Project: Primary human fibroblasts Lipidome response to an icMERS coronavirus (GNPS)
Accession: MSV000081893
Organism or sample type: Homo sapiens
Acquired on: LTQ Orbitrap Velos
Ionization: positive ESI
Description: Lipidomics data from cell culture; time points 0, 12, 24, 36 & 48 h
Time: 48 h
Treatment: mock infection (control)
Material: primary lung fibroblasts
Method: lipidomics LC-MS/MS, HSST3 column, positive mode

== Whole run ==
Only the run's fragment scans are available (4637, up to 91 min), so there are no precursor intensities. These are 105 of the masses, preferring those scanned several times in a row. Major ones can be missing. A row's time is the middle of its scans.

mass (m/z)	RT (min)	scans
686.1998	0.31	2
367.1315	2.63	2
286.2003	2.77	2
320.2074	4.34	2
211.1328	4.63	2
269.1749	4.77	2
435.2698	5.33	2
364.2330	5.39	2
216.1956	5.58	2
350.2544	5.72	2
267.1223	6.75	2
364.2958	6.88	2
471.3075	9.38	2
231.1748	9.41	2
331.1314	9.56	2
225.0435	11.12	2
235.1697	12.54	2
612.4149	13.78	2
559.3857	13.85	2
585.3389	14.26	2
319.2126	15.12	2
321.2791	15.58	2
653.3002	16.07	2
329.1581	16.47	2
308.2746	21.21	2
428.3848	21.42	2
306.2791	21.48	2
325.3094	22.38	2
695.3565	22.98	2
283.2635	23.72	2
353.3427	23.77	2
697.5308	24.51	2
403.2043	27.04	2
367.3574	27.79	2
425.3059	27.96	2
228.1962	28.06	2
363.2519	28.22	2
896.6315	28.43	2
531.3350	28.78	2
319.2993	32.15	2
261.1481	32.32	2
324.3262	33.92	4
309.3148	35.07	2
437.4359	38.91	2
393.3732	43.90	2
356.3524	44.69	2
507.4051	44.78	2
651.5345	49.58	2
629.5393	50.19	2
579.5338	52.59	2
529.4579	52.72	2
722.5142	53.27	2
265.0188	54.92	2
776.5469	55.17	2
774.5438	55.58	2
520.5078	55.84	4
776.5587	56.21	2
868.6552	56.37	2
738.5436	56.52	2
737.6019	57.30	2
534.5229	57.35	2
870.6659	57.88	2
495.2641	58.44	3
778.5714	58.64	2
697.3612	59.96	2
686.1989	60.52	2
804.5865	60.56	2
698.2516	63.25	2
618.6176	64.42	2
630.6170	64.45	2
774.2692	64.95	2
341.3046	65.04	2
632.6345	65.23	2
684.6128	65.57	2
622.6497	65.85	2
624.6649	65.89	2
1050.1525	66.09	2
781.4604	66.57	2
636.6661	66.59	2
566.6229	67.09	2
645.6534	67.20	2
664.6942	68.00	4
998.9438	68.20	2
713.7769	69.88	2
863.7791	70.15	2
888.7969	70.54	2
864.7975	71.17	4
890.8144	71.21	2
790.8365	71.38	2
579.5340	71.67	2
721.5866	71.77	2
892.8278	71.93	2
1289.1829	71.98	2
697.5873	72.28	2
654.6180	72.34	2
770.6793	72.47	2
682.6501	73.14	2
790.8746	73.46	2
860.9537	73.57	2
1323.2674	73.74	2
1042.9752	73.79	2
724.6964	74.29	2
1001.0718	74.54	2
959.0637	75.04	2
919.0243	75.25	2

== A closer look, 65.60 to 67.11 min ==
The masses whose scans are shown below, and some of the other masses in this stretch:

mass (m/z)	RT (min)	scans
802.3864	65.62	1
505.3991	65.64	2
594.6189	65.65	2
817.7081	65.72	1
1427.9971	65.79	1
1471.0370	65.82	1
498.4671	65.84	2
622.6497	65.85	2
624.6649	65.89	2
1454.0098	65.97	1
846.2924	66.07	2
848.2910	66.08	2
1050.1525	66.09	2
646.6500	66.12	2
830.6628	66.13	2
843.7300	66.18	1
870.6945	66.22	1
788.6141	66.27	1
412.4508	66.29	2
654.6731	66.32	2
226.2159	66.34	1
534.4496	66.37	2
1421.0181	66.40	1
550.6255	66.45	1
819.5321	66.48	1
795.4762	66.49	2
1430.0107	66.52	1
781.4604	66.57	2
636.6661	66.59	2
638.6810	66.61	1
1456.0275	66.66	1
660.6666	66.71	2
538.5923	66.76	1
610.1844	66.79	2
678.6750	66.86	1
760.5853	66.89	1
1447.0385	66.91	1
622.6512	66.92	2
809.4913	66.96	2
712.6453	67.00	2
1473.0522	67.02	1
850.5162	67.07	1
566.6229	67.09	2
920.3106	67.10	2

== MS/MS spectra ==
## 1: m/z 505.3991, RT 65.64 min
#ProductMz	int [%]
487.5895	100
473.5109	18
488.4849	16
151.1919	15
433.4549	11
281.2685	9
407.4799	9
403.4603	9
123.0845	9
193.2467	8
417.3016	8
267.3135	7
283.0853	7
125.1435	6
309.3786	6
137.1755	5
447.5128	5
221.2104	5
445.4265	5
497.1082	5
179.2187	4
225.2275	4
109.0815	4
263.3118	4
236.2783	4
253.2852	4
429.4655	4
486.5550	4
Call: Best ion formula, uncertain: C30H53N2O4+. A better scan would help confirm this.

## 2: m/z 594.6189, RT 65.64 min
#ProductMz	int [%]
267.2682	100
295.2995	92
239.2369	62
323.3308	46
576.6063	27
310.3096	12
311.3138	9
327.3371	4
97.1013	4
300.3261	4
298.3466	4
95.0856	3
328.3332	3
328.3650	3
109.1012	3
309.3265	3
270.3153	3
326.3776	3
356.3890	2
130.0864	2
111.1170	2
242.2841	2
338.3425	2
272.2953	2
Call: C39H80NO2+ fits the precursor's mass; [M+H]+ of C39H79NO2. Structure not assigned.
Assigned peaks:
576.6063 = C39H78NO+
323.3308 = C22H43O+
310.3096 = C20H40NO+
295.2995 = C20H39O+
267.2682 = C18H35O+
239.2369 = C16H31O+

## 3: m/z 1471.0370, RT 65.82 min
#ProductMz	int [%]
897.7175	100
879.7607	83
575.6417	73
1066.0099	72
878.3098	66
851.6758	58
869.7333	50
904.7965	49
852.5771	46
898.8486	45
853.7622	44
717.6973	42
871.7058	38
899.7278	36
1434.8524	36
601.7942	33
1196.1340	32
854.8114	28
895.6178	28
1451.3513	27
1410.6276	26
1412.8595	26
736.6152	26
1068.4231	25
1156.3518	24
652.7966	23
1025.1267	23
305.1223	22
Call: Best ion formula, uncertain: C81H150NO17P2+. A better scan would help confirm this. Some main peaks are unassigned, so the spectrum may be mixed.

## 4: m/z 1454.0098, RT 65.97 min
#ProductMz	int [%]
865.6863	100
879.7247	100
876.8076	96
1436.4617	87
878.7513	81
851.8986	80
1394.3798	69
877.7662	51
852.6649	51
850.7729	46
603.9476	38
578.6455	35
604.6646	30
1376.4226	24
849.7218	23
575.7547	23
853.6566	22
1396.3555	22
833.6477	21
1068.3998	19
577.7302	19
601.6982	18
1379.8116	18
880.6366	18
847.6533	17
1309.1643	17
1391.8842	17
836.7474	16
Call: Best ion formula, uncertain: C81H147O17P2+. This ion alone may not settle the call. Some main peaks are unassigned, so the spectrum may be mixed.

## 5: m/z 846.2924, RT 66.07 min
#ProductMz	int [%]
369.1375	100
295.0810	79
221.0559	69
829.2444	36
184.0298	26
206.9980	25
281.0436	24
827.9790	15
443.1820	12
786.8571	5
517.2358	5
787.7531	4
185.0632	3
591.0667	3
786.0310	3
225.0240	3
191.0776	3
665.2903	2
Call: Reads as siloxane background ion. A better scan would help confirm this.

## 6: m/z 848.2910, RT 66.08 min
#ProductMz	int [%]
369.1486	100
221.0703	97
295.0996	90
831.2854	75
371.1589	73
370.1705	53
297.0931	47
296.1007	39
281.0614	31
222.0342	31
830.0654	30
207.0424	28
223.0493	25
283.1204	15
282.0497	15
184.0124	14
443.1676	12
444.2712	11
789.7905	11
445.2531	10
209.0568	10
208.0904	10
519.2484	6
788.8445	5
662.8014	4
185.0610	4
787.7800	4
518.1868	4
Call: Reads as siloxane background ion. A better scan would help confirm this.

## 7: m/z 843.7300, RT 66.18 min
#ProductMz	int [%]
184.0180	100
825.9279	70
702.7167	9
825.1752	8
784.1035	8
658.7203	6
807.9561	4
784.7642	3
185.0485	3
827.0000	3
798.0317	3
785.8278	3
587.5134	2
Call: Best ion formula, uncertain: C49H100N2O6P+. A better scan would help confirm this.

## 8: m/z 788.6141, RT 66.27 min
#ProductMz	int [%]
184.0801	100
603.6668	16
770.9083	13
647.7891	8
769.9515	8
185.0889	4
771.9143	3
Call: Best ion formula, uncertain: C44H87NO8P+. A better scan would help confirm this.

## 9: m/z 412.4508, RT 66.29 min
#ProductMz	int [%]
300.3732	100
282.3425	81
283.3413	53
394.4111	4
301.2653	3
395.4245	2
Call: Ion formula C27H58NO+; adduct and structure open. A better scan would help confirm this. Some main peaks are unassigned, so the spectrum may be mixed.

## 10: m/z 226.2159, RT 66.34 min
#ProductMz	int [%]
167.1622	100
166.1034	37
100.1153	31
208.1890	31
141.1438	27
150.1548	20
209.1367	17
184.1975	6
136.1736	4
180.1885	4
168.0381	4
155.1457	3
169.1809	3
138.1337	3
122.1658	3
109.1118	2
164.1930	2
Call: Best ion formula, uncertain: C14H28NO+. A better scan would help confirm this. Some main peaks are unassigned, so the spectrum may be mixed.

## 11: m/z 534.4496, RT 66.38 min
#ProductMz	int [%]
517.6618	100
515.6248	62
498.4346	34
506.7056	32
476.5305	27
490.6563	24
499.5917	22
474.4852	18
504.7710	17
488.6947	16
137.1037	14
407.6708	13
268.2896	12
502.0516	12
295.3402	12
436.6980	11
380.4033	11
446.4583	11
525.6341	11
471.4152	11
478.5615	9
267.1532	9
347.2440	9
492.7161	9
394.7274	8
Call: Best ion formula, uncertain: C33H60NO4+. A better scan would help confirm this.

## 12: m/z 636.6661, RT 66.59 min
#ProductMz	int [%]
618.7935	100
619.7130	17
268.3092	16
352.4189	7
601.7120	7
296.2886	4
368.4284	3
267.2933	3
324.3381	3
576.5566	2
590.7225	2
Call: Ion formula C42H86NO2+; adduct and structure open. A better scan would help confirm this.

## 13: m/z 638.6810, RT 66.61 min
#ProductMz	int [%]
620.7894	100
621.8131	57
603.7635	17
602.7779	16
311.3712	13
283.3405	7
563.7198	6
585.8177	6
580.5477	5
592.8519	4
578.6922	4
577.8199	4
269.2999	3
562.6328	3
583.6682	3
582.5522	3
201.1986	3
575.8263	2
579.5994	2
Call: Best ion formula, uncertain: C42H88NO2+. A better scan would help confirm this. Some main peaks are unassigned, so the spectrum may be mixed.

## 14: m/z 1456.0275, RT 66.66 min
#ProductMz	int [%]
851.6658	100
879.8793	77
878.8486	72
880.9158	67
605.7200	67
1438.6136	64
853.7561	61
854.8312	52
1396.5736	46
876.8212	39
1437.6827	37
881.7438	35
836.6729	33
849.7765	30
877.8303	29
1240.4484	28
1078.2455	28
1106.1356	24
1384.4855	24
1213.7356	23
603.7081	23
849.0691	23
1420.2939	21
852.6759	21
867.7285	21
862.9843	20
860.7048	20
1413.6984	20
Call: Best ion formula, uncertain: C81H149O17P2+. This ion alone may not settle the call. Some main peaks are unassigned, so the spectrum may be mixed.

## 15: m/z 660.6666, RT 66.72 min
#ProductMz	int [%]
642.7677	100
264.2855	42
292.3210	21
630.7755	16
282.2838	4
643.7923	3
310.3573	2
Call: Ion formula C44H86NO2+; adduct and structure open. A better scan would help confirm this. Some main peaks are unassigned, so the spectrum may be mixed.

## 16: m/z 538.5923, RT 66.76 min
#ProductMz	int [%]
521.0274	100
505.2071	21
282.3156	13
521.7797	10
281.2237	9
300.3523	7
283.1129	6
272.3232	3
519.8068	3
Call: Best ion formula, uncertain: C36H76NO+. A better scan would help confirm this.

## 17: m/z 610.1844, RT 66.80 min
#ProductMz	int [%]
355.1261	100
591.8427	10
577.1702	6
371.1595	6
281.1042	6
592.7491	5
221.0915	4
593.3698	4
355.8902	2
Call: Reads as siloxane background ion. A better scan would help confirm this.

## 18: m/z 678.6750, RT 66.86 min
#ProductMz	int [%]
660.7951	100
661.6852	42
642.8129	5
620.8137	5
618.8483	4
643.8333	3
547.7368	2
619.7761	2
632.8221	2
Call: Best ion formula, uncertain: C44H88NO3+. This ion alone may not settle the call. Some main peaks are unassigned, so the spectrum may be mixed.

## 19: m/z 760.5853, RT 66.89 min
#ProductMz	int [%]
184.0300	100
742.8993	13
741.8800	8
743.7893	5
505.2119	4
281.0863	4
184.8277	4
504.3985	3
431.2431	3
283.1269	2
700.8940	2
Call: Tentatively the lipid PC 34:1 (C42H83NO8P, [M]+).

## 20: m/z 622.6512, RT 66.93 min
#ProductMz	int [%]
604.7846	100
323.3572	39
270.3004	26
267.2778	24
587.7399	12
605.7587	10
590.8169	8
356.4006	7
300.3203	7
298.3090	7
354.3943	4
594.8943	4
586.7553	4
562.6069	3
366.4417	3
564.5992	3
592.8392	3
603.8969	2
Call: Best ion formula, uncertain: C41H84NO2+. A better scan would help confirm this.

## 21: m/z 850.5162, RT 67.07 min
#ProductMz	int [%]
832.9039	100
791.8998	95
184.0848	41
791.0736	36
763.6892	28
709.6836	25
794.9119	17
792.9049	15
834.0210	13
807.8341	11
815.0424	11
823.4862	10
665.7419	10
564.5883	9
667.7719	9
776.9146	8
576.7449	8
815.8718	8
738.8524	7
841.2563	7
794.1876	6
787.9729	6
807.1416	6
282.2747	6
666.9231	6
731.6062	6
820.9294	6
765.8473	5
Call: Best ion formula, uncertain: C46H77NO11P+. A better scan would help confirm this. Some main peaks are unassigned, so the spectrum may be mixed.

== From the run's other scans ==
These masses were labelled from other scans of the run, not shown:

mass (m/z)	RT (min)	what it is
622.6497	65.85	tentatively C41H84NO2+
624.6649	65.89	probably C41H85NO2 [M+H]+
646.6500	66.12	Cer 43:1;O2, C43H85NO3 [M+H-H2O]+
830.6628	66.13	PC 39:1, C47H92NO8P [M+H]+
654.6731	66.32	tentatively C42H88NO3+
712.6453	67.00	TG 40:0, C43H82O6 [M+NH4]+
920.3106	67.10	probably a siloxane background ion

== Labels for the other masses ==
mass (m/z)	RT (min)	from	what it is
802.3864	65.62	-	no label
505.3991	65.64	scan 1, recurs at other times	tentatively C30H53N2O4+ (perhaps background, or a peak's tail)
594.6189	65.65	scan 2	probably C39H79NO2 [M+H]+
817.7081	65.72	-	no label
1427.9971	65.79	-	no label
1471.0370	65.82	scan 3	tentatively C81H150NO17P2+ (the spectrum may be mixed)
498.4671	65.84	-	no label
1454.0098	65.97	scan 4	tentatively C81H147O17P2+ (the spectrum may be mixed)
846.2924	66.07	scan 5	probably a siloxane background ion
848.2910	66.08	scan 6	probably a siloxane background ion
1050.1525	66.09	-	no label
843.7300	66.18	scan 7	tentatively C49H100N2O6P+
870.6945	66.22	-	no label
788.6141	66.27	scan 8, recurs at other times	tentatively C44H87NO8P+ (perhaps background, or a peak's tail)
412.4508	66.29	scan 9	probably C27H58NO+ (the spectrum may be mixed)
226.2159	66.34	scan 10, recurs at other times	tentatively C14H28NO+ (the spectrum may be mixed) (perhaps background, or a peak's tail)
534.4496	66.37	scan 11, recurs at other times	tentatively C33H60NO4+ (perhaps background, or a peak's tail)
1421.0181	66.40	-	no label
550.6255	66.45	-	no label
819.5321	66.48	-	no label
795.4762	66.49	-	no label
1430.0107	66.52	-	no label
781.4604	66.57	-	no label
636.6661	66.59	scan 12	probably C42H86NO2+
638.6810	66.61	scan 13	tentatively C42H88NO2+ (the spectrum may be mixed)
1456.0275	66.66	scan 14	tentatively C81H149O17P2+ (the spectrum may be mixed)
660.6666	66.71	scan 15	probably C44H86NO2+ (the spectrum may be mixed)
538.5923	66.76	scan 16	tentatively C36H76NO+
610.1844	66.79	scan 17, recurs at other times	probably a siloxane background ion (perhaps background, or a peak's tail)
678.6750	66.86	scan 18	tentatively C44H88NO3+ (the spectrum may be mixed)
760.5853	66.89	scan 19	tentatively PC 34:1, C42H83NO8P [M]+
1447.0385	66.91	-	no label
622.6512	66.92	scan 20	tentatively C41H84NO2+
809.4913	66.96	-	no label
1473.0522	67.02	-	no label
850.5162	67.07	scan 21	tentatively C46H77NO11P+ (the spectrum may be mixed)
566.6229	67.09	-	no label